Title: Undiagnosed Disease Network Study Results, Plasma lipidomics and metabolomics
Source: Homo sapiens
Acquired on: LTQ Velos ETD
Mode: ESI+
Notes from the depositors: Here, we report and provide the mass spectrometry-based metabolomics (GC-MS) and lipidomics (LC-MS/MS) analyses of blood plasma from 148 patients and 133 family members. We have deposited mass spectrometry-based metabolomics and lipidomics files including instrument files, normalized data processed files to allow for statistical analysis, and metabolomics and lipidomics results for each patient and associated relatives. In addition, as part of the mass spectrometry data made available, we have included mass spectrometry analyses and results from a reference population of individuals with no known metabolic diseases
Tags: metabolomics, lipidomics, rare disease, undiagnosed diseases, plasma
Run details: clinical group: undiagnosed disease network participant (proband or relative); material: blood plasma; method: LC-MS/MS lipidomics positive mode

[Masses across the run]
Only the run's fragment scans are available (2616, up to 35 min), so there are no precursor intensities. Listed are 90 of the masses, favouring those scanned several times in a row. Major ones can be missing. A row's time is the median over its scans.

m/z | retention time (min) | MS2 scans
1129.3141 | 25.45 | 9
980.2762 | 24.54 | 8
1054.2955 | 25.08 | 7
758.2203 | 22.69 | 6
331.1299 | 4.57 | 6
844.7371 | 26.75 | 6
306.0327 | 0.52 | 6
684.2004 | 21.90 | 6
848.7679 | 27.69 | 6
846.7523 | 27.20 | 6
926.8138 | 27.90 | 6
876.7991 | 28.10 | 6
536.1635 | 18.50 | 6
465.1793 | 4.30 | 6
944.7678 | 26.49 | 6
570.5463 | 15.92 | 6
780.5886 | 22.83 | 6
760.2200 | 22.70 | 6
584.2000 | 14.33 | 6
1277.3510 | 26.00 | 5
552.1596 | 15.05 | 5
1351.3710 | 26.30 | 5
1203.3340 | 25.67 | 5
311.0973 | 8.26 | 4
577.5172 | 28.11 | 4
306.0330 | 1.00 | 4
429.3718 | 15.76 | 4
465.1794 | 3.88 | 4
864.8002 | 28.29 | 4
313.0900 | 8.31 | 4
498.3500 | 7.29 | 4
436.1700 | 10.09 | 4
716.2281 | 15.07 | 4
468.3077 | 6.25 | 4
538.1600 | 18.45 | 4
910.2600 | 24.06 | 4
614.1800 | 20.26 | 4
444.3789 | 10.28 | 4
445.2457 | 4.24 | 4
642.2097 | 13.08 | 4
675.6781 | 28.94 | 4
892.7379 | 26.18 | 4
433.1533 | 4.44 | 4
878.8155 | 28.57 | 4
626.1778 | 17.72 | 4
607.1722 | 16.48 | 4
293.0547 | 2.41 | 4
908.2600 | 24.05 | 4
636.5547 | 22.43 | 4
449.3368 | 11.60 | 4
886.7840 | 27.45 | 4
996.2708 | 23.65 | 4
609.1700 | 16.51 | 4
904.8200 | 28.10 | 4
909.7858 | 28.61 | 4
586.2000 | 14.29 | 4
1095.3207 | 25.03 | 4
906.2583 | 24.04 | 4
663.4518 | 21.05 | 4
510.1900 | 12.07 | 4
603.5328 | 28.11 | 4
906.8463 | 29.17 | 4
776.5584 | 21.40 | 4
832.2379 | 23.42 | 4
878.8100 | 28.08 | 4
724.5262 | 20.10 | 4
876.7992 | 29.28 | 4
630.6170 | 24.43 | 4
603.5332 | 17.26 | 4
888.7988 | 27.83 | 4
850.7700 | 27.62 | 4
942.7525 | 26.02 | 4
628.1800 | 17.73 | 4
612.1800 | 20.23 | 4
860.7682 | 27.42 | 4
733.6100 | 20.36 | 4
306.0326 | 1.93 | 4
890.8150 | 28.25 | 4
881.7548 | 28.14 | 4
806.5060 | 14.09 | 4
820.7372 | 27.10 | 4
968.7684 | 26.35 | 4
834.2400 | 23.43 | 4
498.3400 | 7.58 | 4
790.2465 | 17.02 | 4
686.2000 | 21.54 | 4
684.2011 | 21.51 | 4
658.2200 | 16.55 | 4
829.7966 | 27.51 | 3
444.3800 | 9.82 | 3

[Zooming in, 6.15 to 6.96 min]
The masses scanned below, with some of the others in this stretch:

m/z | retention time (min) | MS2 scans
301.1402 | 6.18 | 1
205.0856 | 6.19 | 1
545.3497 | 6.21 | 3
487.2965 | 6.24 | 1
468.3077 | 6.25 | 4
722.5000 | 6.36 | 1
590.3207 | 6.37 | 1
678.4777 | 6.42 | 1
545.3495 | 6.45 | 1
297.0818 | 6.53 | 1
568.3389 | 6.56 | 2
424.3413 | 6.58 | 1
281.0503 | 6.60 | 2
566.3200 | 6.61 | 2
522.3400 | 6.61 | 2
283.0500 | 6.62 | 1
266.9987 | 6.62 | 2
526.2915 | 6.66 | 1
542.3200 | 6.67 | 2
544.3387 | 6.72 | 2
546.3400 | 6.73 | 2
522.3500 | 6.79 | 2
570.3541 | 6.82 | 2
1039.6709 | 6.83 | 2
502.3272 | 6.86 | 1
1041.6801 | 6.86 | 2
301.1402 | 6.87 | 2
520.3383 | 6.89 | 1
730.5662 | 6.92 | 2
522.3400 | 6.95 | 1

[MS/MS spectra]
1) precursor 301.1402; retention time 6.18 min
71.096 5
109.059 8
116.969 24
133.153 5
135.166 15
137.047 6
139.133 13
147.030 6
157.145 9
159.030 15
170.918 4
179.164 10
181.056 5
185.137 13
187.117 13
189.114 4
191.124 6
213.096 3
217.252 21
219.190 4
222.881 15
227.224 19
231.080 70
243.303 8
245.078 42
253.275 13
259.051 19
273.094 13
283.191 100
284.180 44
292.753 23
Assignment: Best ion formula, uncertain: C16H22NaO4+.

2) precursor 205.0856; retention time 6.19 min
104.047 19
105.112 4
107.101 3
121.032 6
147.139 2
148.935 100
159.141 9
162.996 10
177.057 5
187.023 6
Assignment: Best ion formula, uncertain: C12H13O3+. This scan alone may not settle the call. Some main peaks are unassigned, so the spectrum may be mixed.

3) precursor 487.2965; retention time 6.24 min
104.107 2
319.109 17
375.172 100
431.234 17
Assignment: Tentatively CC(C)(C)c1cc2c(c(C(C)(C)C)c1)OP(=O)(O)Oc1c(cc(C(C)(C)C)cc1C(C)(C)C)C2 (C29H43O4P, [M+H]+). (p = 0.53).
Possible structures for C29H43O4P [M+H]+ (probability):
0.53 CC(C)(C)c1cc2c(c(C(C)(C)C)c1)OP(=O)(O)Oc1c(cc(C(C)(C)C)cc1C(C)(C)C)C2
0.04 CC(C)(C)c1ccc2c(C(C)(C)C)c1Cc1c(C(C)(C)C)ccc(c1C(C)(C)C)OP(=O)(O)O2
0.04 COP1(=O)Oc2c(cc(C(C)(C)C)cc2C(C)(C)C)-c2cc(C(C)(C)C)cc(C(C)(C)C)c2O1
0.04 CC(C)(C)c1cc2c(c(C(C)(C)C)c1)Cc1c(cc(C(C)(C)C)cc1C(C)(C)C)OP(=O)(O)O2
0.35 something else
Annotated peaks:
319.109: C17H20O4P+
375.172: C21H28O4P+
431.234: C25H36O4P+

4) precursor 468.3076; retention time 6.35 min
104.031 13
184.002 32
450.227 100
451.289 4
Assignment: Best ion formula, uncertain: C22H47NO7P+. This scan alone may not settle the call. Some main peaks are unassigned, so the spectrum may be mixed.

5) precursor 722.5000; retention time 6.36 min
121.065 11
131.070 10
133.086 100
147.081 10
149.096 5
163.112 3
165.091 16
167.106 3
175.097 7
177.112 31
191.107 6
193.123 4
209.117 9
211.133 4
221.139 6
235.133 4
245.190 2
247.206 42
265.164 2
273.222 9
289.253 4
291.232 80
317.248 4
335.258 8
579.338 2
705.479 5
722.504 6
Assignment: [M+NH4]+ of C37H68O12; a weak lead is CCCCCCCCCc1ccc(OCCOCCOCCOCCOCCOCCOCCOCCOCCOCCOCCO)cc1 or something close to it. (p = 0.53).
Possible structures for C37H68O12 [M+NH4]+ (probability):
0.39 CCCCCCCCCc1ccc(OCCOCCOCCOCCOCCOCCOCCOCCOCCOCCOCCO)cc1
0.05 CCCCCCC(C)(C)c1ccc(OCCOCCOCCOCCOCCOCCOCCOCCOCCOCCOCCO)cc1
0.05 CCC(C)CCC(CC)c1ccc(OCCOCCOCCOCCOCCOCCOCCOCCOCCOCCOCCO)cc1
0.04 CCCCCC(C)(CC)c1ccc(OCCOCCOCCOCCOCCOCCOCCOCCOCCOCCOCCO)cc1
0.47 something else
Annotated peaks:
121.065: C8H9O+
131.070: C6H11O3+
133.086: C6H13O3+
147.081: C10H11O+
149.096: C10H13O+
165.091: C10H13O2+
175.097: C8H15O4+
177.112: C8H17O4+
191.107: C12H15O2+
193.123: C12H17O2+
209.117: C12H17O3+
221.139: C10H21O5+
247.206: C17H27O+
273.222: C19H29O+
291.232: C19H31O2+
317.248: C21H33O2+
335.258: C21H35O3+
705.479: C37H69O12+
722.504: C37H72NO12+ (precursor)

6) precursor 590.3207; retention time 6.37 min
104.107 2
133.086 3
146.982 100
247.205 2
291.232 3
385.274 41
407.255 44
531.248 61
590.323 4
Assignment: Probably LPC 22:6, C30H50NO7P, as [M+Na]+. (p = 0.76).
Annotated peaks:
146.982: C2H5NaO4P+
385.274: C25H37O3+
531.248: C27H41NaO7P+
590.323: C30H50NNaO7P+ (precursor)

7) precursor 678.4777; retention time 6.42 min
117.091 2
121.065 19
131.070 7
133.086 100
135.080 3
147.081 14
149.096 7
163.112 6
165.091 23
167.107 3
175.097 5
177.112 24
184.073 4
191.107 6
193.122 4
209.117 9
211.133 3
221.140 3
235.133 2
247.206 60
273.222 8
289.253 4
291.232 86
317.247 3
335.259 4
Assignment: [M+NH4]+ of C35H64O11; a weak lead is CCCCCCCCCc1ccc(OCCOCCOCCOCCOCCOCCOCCOCCOCCOCCO)cc1 or something close to it. (p = 0.53).
Possible structures for C35H64O11 [M+NH4]+ (probability):
0.34 CCCCCCCCCc1ccc(OCCOCCOCCOCCOCCOCCOCCOCCOCCOCCO)cc1
0.06 CC(C)CC(C)CC(C)c1ccc(OCCOCCOCCOCCOCCOCCOCCOCCOCCOCCO)cc1
0.06 CCC(C)CCC(CC)c1ccc(OCCOCCOCCOCCOCCOCCOCCOCCOCCOCCO)cc1
0.04 CCCCCCC(C)(C)c1ccc(OCCOCCOCCOCCOCCOCCOCCOCCOCCOCCO)cc1
0.03 CC(C)CCCCCCc1ccc(OCCOCCOCCOCCOCCOCCOCCOCCOCCOCCO)cc1
0.47 something else
Annotated peaks:
121.065: C8H9O+
131.070: C6H11O3+
133.086: C6H13O3+
147.081: C10H11O+
149.096: C10H13O+
163.112: C11H15O+
165.091: C10H13O2+
175.097: C8H15O4+
177.112: C8H17O4+
191.107: C12H15O2+
209.117: C12H17O3+
247.206: C17H27O+
273.222: C19H29O+
291.232: C19H31O2+
335.259: C21H35O3+

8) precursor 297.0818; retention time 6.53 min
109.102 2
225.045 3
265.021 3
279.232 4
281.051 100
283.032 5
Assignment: Reads as siloxane background ion. (p = 0.95)

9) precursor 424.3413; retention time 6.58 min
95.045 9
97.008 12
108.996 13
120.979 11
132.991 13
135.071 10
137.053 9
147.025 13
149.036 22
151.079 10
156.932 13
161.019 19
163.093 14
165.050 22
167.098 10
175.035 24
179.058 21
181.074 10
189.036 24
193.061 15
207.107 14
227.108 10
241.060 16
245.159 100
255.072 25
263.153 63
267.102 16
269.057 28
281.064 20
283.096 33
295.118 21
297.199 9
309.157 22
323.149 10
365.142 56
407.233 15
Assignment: Best ion formula, uncertain: C25H46NO4+. Some main peaks are unassigned, so the spectrum may be mixed.

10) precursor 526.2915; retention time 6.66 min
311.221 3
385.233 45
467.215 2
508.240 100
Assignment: Best ion formula, uncertain: C30H36N7O2+. This scan alone may not settle the call. Some main peaks are unassigned, so the spectrum may be mixed.

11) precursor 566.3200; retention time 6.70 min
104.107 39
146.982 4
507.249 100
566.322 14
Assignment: Probably LPC 20:4, C28H50NO7P, as [M+Na]+. (p = 0.89).
Annotated peaks:
104.107: C5H14NO+
146.982: C2H5NaO4P+
507.249: C25H41NaO7P+
566.322: C28H50NNaO7P+ (precursor)

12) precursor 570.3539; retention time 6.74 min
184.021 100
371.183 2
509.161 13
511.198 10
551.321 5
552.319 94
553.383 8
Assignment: Composition C30H53NO7P+; not identified further. This scan alone may not settle the call. Some main peaks are unassigned, so the spectrum may be mixed.

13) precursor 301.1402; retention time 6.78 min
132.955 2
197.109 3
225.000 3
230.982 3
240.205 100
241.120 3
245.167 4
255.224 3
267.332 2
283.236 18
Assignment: Best ion formula, uncertain: C16H22NaO4+. This scan alone may not settle the call. Some main peaks are unassigned, so the spectrum may be mixed.

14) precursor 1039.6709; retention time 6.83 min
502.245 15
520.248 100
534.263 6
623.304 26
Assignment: Best ion formula, uncertain: C52H101N2O14P2+. This scan alone may not settle the call. Some main peaks are unassigned, so the spectrum may be mixed.

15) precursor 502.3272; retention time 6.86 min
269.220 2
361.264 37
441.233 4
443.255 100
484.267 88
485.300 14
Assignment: Best ion formula, uncertain: C26H49NO6P+. This scan alone may not settle the call.

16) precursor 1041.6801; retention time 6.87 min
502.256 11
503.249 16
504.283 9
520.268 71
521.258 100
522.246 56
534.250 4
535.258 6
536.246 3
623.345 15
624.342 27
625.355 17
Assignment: Best ion formula, uncertain: C52H101N2O14P2+. What was isolated is the M+2 isotope of that ion.

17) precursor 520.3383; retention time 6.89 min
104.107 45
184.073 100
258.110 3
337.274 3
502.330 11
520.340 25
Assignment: Lipid: LPC 18:2 (C26H50NO7P, [M+H]+).
Annotated peaks:
104.107: C5H14NO+
184.073: C5H15NO4P+
502.330: C26H49NO6P+
520.340: C26H51NO7P+ (precursor)

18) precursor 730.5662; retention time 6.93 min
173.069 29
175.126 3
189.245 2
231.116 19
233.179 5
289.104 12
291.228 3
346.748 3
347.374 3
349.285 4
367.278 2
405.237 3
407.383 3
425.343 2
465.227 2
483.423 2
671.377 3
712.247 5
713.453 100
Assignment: Best ion formula, uncertain: C37H80NO12+. This scan alone may not settle the call. Some main peaks are unassigned, so the spectrum may be mixed.

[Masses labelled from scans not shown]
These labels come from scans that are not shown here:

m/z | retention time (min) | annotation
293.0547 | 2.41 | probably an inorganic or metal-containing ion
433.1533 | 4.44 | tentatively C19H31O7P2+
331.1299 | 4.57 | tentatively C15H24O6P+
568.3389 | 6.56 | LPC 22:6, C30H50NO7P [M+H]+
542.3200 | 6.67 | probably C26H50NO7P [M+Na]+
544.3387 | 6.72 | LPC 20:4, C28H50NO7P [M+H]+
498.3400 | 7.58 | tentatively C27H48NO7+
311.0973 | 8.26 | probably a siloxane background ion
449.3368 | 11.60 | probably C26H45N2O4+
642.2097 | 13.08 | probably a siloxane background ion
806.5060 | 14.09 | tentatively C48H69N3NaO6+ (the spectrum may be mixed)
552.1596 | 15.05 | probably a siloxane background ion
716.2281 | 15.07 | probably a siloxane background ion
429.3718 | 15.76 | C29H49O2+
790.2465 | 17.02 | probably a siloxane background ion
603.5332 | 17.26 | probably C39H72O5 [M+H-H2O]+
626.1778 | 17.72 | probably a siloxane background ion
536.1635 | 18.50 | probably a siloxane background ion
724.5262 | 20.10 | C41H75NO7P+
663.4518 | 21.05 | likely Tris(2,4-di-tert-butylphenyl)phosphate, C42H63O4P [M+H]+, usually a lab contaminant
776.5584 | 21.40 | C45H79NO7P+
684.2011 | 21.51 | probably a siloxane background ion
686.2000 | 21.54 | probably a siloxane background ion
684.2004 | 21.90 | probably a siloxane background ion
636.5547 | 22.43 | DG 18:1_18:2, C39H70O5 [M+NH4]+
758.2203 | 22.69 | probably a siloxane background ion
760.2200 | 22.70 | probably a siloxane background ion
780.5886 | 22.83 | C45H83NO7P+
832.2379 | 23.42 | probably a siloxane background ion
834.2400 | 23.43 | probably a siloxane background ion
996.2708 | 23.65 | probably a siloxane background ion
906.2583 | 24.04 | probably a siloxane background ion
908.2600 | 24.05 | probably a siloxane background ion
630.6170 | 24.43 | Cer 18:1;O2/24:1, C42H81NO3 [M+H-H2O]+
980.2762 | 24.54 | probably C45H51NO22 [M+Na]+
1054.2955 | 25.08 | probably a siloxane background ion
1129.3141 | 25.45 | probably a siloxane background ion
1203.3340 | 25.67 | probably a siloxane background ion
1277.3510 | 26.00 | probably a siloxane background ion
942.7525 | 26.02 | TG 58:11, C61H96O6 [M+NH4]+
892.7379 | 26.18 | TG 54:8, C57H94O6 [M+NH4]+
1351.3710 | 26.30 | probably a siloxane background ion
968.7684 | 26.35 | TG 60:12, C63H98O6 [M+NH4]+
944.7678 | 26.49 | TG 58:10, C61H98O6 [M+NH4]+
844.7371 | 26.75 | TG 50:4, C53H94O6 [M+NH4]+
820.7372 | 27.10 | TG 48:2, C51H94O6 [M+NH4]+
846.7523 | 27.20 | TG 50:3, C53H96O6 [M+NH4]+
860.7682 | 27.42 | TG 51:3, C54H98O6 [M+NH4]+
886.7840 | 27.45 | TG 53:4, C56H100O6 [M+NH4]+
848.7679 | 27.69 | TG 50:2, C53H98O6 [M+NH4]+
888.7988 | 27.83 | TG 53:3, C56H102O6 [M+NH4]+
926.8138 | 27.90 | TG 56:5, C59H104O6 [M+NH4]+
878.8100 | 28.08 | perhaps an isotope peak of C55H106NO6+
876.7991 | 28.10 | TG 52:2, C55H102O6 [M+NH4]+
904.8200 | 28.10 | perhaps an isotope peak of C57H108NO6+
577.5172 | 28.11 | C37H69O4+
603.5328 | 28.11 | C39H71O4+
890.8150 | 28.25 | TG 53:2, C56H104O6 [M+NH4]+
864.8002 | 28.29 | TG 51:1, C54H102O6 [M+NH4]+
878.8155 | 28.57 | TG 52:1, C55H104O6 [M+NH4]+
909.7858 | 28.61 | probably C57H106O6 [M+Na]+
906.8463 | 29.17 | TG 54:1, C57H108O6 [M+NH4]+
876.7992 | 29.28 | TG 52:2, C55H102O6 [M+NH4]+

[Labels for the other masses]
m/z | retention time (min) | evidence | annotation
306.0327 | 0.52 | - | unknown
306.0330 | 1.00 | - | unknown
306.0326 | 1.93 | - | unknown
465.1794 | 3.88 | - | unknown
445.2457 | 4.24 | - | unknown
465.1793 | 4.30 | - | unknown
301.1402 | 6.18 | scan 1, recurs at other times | tentatively C16H22NaO4+ (perhaps background, or a peak's tail)
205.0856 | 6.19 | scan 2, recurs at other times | tentatively C12H13O3+ (the spectrum may be mixed) (perhaps background, or a peak's tail)
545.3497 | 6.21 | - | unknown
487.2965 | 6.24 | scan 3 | tentatively CC(C)(C)c1cc2c(c(C(C)(C)C)c1)OP(=O)(O)Oc1c(cc(C(C)(C)C)cc1C(C)(C)C)C2, C29H43O4P [M+H]+, usually a lab contaminant
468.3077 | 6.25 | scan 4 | tentatively C22H47NO7P+ (the spectrum may be mixed)
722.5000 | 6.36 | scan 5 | tentatively CCCCCCCCCc1ccc(OCCOCCOCCOCCOCCOCCOCCOCCOCCOCCOCCO)cc1 or an isomer, C37H68O12 [M+NH4]+, usually a lab contaminant
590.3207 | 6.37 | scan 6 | likely LPC 22:6, C30H50NO7P [M+Na]+
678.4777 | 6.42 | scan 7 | tentatively CCCCCCCCCc1ccc(OCCOCCOCCOCCOCCOCCOCCOCCOCCOCCO)cc1 or an isomer, C35H64O11 [M+NH4]+, usually a lab contaminant
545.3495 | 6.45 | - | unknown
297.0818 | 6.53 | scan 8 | probably a siloxane background ion
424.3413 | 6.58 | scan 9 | tentatively C25H46NO4+ (the spectrum may be mixed)
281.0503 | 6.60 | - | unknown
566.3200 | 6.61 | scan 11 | likely LPC 20:4, C28H50NO7P [M+Na]+
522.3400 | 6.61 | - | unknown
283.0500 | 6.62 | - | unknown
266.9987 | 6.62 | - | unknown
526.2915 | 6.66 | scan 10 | tentatively C30H36N7O2+ (the spectrum may be mixed)
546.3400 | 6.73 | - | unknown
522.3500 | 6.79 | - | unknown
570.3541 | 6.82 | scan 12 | probably C30H53NO7P+ (the spectrum may be mixed)
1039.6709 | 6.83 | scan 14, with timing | probably [2M+H]+ of the molecule that gives 520.3383 (LPC 18:2)
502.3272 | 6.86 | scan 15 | tentatively C26H49NO6P+
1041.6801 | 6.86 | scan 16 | perhaps an isotope peak of C52H101N2O14P2+
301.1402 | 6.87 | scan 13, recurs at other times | tentatively C16H22NaO4+ (the spectrum may be mixed) (perhaps background, or a peak's tail)
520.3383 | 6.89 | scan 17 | LPC 18:2, C26H50NO7P [M+H]+
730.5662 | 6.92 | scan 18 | tentatively C37H80NO12+ (the spectrum may be mixed)
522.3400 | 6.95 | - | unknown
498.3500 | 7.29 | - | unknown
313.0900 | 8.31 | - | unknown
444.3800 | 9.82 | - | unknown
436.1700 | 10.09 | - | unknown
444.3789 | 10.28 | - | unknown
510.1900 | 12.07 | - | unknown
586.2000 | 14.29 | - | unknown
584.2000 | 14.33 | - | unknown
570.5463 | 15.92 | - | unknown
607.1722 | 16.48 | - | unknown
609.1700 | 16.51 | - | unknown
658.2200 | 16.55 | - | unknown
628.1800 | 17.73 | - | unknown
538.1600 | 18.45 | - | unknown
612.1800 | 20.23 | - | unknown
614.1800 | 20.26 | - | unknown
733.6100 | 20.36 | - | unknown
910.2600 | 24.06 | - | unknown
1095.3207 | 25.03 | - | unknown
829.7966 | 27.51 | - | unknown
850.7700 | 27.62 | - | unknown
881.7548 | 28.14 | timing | probably [M+Na]+ of the molecule that gives 876.7991 (TG 52:2)
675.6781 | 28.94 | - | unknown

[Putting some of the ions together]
- At 6.89 min, 2 masses probably come from one molecule, LPC 18:2 (C26H50NO7P): 520.3383 [M+H]+ and 1039.6709 [2M+H]+.
- At 28.10 min, 2 masses probably come from one molecule, TG 52:2 (C55H102O6): 876.7991 [M+NH4]+ and 881.7548 [M+Na]+.